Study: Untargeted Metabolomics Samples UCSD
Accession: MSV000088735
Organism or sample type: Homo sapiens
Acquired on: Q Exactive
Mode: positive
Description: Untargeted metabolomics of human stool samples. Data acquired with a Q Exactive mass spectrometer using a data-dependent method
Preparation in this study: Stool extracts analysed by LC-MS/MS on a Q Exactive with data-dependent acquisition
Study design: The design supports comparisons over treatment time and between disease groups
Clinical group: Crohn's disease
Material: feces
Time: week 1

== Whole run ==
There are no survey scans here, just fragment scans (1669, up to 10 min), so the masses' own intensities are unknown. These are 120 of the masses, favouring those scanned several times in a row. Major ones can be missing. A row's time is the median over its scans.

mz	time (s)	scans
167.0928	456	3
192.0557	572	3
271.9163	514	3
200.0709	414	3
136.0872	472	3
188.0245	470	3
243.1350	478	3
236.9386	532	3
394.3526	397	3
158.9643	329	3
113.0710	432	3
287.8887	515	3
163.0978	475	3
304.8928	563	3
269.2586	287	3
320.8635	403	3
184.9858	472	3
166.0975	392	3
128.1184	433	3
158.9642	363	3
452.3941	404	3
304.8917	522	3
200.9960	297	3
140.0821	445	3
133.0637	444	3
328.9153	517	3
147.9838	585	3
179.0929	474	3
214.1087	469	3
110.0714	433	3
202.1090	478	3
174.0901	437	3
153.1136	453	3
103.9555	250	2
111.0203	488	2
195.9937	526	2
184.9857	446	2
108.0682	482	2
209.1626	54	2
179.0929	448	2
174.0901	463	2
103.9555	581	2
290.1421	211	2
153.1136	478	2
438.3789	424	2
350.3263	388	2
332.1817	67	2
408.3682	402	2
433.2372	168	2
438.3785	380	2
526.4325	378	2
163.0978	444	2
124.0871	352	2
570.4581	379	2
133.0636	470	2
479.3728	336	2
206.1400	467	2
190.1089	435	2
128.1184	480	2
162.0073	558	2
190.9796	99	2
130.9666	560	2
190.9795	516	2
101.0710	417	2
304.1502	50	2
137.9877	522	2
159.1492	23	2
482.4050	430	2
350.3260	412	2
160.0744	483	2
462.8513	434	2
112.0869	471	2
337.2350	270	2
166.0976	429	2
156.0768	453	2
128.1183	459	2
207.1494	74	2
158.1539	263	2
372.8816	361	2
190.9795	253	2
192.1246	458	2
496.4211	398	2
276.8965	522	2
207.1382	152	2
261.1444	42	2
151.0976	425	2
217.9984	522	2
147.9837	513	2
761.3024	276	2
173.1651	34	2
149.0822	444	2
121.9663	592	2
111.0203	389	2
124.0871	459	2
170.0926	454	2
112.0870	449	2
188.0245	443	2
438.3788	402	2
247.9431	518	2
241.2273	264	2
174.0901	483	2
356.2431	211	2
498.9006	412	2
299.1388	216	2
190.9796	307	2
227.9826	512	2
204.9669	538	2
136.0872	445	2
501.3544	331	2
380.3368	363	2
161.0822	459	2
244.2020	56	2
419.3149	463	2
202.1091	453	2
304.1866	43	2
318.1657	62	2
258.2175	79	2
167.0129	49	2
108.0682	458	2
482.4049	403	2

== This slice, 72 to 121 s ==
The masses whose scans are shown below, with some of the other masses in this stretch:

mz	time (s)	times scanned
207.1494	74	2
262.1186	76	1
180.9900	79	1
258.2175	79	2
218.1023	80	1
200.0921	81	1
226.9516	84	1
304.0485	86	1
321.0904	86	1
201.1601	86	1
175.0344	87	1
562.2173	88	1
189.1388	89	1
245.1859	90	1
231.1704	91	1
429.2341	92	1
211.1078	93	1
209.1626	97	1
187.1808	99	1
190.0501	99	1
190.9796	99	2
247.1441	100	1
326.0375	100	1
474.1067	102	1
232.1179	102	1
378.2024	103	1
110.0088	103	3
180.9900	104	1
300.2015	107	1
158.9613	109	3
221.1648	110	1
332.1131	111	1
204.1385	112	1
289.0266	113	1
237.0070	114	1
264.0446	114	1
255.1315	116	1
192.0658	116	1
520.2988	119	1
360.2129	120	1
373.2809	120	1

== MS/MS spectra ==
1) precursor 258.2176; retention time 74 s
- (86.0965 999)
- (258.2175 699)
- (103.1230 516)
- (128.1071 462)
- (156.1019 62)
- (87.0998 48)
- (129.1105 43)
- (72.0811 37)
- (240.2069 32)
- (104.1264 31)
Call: Ion C13H28N3O2+, likely [M+H]+ of C13H27N3O2; structure open. Class: Carboxylic acids and derivatives.
Candidates for C13H27N3O2 [M+H]+, with the chance of each: 10% CC(=O)NC(CC(C)C)C(=O)NCCCCCN (in silico) | 8% CCC(C)C(NC(C)=O)C(=O)NCCCCCN (in silico) | 82% other
Assigned peaks: 258.2175 C13H28N3O2+ (precursor) | 156.1019 C8H14NO2+ | 128.1071 C7H14NO+ | 103.1230 C5H15N2+ | 86.0965 C5H12N+

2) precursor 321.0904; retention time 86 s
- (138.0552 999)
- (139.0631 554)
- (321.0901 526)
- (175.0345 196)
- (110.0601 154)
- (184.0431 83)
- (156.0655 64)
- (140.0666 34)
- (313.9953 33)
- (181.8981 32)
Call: Candidate ion formulas, none certain: C15H17N2O4S+, score 0.83; C9H18N2NaO9+, score 0.13. If right, neutral C15H16N2O4S, [M+H]+. Under C15H17N2O4S+: assigned ions: 184.0431 C8H10NO2S+, 156.0655 C7H10NO3+, 138.0552 C7H8NO2+, 110.0601 C6H8NO+.

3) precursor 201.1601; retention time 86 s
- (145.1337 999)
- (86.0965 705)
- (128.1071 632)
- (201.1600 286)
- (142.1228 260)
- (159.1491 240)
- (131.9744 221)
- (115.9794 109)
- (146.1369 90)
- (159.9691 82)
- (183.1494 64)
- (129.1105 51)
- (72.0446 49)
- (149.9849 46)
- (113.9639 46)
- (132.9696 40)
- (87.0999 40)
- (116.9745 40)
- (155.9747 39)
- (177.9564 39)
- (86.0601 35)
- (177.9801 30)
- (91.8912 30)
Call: C10H20N2O2, [M+H]+: CCC(=O)NCCCCCNC(C)=O or an isomer (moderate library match).
Assigned peaks: 201.1600 C10H21N2O2+ (precursor) | 183.1494 C10H19N2O+ | 159.1491 C8H19N2O+ | 145.1337 C7H17N2O+ | 142.1228 C8H16NO+ | 128.1071 C7H14NO+ | 86.0965 C5H12N+ | 86.0601 C4H8NO+ | 72.0446 C3H6NO+

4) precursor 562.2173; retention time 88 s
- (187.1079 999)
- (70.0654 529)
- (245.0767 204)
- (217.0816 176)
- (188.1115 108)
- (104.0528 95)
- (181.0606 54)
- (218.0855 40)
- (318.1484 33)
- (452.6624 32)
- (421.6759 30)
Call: Ion C22H36N5O10S+, likely [M+H]+ of C22H35N5O10S; structure open. Class: Polypeptides.
Candidates for C22H35N5O10S [M+H]+, with the chance of each: 16% CSCCC(NC(=O)C(CCC(=O)O)NC(=O)C(N)CC(=O)O)C(=O)N1CCCC1C(=O)NC(C)C(=O)O (in silico) | 84% other
Assigned peaks: 245.0767 C9H13N2O6+ | 217.0816 C8H13N2O5+ | 187.1079 C8H15N2O3+ | 181.0606 C8H9N2O3+ | 104.0528 C4H10NS+ | 70.0654 C4H8N+

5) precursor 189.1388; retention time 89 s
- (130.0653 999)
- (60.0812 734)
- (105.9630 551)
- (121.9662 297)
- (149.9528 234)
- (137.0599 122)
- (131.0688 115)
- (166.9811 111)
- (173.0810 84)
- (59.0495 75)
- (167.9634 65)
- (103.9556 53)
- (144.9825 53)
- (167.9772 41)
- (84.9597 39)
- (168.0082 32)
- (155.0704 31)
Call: Ion C12H17N2+, likely [M+H]+ of C12H16N2; structure open.
Assigned peaks: 130.0653 C9H8N+ | 60.0812 C3H10N+

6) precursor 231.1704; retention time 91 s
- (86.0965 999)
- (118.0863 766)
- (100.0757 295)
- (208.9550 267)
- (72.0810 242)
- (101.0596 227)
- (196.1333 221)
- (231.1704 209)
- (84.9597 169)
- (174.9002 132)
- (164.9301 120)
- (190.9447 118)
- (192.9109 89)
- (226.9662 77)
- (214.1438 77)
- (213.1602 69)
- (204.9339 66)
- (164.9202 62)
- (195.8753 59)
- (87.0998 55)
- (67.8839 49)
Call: Ion C11H23N2O3+, likely [M+H]+ of C11H22N2O3; structure open. Class: Carboxylic acids and derivatives.
Assigned peaks: 231.1704 C11H23N2O3+ (precursor) | 214.1438 C11H20NO3+ | 213.1602 C11H21N2O2+ | 196.1333 C11H18NO2+ | 118.0863 C5H12NO2+ | 101.0596 C5H9O2+ | 100.0757 C5H10NO+ | 86.0965 C5H12N+ | 72.0810 C4H10N+

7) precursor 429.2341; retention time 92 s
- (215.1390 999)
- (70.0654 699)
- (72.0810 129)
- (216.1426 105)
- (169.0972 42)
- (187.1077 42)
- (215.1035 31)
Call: Ion C19H33N4O7+, likely [M+H]+ of C19H32N4O7; structure open. Class: Polypeptides.
Candidates for C19H32N4O7 [M+H]+, with the chance of each: 22% CC(C)C(N)C(=O)NC(CC(=O)O)C(=O)N1CCCC1C(=O)NC(C(=O)O)C(C)C (in silico) | 78% other
Assigned peaks: 215.1390 C10H19N2O3+ | 187.1077 C8H15N2O3+ | 169.0972 C8H13N2O2+ | 72.0810 C4H10N+ | 70.0654 C4H8N+

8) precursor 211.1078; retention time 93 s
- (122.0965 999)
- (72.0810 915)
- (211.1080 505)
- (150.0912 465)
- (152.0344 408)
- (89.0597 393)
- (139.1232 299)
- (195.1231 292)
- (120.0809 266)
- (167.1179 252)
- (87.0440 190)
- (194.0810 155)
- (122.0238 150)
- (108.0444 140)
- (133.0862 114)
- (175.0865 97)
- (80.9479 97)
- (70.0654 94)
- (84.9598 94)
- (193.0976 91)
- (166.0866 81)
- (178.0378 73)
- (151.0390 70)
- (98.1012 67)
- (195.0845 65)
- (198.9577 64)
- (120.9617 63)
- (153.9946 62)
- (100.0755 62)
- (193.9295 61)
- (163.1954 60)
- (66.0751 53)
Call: Ion C10H15N2O3+, likely [M+H]+ of C10H14N2O3; structure open.
Candidates for C10H14N2O3 [M+H]+, with the chance of each: 12% NCCCCn1c(C=O)ccc1C(=O)O (in silico) | 88% other
Assigned peaks: 211.1080 C10H15N2O3+ (precursor) | 194.0810 C10H12NO3+ | 193.0976 C10H13N2O2+ | 175.0865 C10H11N2O+ | 167.1179 C9H15N2O+ | 166.0866 C9H12NO2+ | 152.0344 C7H6NO3+ | 151.0390 C8H7O3+ | 150.0912 C9H12NO+ | 139.1232 C8H15N2+ | 133.0862 C6H13O3+ | 122.0965 C8H12N+ | 122.0238 C6H4NO2+ | 120.0809 C8H10N+ | 108.0444 C6H6NO+ | 100.0755 C5H10NO+ | 89.0597 C4H9O2+ | 87.0440 C4H7O2+ | 72.0810 C4H10N+ | 70.0654 C4H8N+

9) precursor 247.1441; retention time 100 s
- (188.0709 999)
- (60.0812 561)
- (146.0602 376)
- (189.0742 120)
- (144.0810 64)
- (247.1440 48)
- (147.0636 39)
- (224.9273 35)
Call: Neutral formula C14H18N2O2 ([M+H]+); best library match Hypaphorine, SMILES C[N+](C)(C)C(Cc1c[nH]c2ccccc12)C(=O)[O-].
Assigned peaks: 247.1440 C14H19N2O2+ (precursor) | 188.0709 C11H10NO2+ | 146.0602 C9H8NO+ | 144.0810 C10H10N+ | 60.0812 C3H10N+ protonated trimethylamine

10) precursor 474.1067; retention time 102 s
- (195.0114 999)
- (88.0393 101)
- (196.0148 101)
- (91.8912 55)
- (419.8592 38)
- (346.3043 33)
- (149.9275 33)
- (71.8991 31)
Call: Small ions: 88.0393 C3H6NO2+. Candidate ion formulas, none certain: C23H25ClN3O2S2+, score 0.20.

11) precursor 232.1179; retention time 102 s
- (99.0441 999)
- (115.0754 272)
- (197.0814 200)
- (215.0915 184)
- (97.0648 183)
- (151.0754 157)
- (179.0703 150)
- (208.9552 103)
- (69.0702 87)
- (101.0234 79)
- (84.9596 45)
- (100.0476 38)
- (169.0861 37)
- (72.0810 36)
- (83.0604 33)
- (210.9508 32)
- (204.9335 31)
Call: Ion C10H18NO5+, likely [M+NH4]+ of C10H14O5; structure open.
Candidates for C10H14O5 [M+NH4]+, with the chance of each: 21% 5-(2-methyl-5-oxooxolan-2-yl)-4-oxopentanoic acid, CC1(CC(=O)CCC(=O)O)CCC(=O)O1 | 12% O=C1CCC(=O)OC2(O)CCCCC2O1 | 5% CC1OC(=O)CCC(=O)CC(O)C2OC12 | 4% CC(=O)CCC(=O)CC(=O)CCC(=O)O (in silico) | 3% CC12CCCC(CCC(=O)O)(O1)C(=O)O2 | 55% other
Assigned peaks: 215.0915 C10H15O5+ | 197.0814 C10H13O4+ | 179.0703 C10H11O3+ | 151.0754 C9H11O2+ | 115.0754 C6H11O2+ | 101.0234 C4H5O3+ | 99.0441 C5H7O2+ | 97.0648 C6H9O+ | 69.0702 C5H9+

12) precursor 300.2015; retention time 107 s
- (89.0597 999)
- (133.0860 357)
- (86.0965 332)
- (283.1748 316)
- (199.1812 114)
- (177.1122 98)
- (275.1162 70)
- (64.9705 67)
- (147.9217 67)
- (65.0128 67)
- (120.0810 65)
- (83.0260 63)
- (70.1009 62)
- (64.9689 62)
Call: Composition C12H30NO7+; not identified further. Class: Organooxygen compounds.
Assigned peaks: 283.1748 C12H27O7+ | 133.0860 C6H13O3+ | 89.0597 C4H9O2+

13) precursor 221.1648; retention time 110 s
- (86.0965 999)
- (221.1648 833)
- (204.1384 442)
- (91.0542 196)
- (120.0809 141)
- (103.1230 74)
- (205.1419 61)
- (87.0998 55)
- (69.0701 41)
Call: Composition C13H21N2O+; not identified further. Class: Benzene and substituted derivatives.
Assigned peaks: 221.1648 C13H21N2O+ (precursor) | 204.1384 C13H18NO+ | 120.0809 C8H10N+ | 103.1230 C5H15N2+ | 91.0542 C7H7+ | 86.0965 C5H12N+ | 69.0701 C5H9+

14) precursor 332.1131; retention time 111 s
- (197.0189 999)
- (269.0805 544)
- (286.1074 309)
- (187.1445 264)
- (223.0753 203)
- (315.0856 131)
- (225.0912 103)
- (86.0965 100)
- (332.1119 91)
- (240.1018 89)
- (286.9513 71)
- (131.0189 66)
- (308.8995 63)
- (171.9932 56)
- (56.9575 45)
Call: Composition C17H18NO6+; not identified further. A better scan would help confirm this.
Assigned peaks: 332.1119 C17H18NO6+ (precursor) | 315.0856 C17H15O6+ | 286.1074 C16H16NO4+ | 269.0805 C16H13O4+ | 240.1018 C15H14NO2+ | 225.0912 C15H13O2+ | 223.0753 C15H11O2+ | 86.0965 C5H12N+

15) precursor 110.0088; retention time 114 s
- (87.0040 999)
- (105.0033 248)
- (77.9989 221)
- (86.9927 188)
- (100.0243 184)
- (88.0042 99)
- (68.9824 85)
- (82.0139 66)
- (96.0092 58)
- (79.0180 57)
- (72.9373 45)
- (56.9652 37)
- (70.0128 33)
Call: Reads as magnesium adduct ion (MgC3H4NO2+).

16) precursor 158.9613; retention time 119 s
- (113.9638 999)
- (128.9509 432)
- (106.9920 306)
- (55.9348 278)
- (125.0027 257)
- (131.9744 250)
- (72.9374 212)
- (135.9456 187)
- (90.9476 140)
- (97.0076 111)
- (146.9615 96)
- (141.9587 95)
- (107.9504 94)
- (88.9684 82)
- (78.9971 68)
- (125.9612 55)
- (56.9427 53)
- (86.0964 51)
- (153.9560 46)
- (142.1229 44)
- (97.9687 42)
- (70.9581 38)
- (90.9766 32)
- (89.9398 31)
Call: Reads as salt cluster ion.

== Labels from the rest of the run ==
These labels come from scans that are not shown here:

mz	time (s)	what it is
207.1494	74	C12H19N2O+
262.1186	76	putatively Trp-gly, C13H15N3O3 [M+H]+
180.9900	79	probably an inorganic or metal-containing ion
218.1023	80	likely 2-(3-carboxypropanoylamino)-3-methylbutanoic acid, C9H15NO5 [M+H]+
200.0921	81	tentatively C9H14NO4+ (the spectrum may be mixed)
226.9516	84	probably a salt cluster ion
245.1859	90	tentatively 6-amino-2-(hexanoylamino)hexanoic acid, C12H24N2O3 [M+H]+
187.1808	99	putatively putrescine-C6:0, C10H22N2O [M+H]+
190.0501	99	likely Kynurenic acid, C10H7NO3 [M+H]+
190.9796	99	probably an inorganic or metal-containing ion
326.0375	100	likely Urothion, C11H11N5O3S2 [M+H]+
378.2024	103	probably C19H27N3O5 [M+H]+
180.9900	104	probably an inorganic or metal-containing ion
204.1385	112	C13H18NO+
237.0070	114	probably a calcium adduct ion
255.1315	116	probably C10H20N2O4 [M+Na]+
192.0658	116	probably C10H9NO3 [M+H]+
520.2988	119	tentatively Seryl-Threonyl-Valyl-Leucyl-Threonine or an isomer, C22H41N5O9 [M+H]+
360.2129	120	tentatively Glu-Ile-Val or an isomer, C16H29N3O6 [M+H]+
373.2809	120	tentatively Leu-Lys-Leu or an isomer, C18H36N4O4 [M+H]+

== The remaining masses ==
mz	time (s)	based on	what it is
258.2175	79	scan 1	probably C13H27N3O2 [M+H]+
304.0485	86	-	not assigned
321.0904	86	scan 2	not assigned
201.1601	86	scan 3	tentatively CCC(=O)NCCCCCNC(C)=O or an isomer, C10H20N2O2 [M+H]+
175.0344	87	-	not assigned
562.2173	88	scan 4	probably C22H35N5O10S [M+H]+
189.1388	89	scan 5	probably C12H16N2 [M+H]+
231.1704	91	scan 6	probably C11H22N2O3 [M+H]+
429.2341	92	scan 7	probably C19H32N4O7 [M+H]+
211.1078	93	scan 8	probably C10H14N2O3 [M+H]+
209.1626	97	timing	probably [M+Na]+ of the molecule that gives 187.1808 (putatively putrescine-C6:0)
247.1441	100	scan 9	putatively Hypaphorine, C14H18N2O2 [M+H]+
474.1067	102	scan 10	not assigned
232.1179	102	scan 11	probably C10H14O5 [M+NH4]+
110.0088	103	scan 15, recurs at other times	probably a magnesium adduct ion (perhaps background, or a peak's tail)
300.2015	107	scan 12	C12H30NO7+
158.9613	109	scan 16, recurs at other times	probably a salt cluster ion (perhaps background, or a peak's tail)
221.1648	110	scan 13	C13H21N2O+
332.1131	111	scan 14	probably C17H18NO6+
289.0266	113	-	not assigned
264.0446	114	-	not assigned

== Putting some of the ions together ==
- At 99 s, 2 masses probably come from one molecule, putatively putrescine-C6:0 (C10H22N2O): 187.1808 [M+H]+ and 209.1626 [M+Na]+.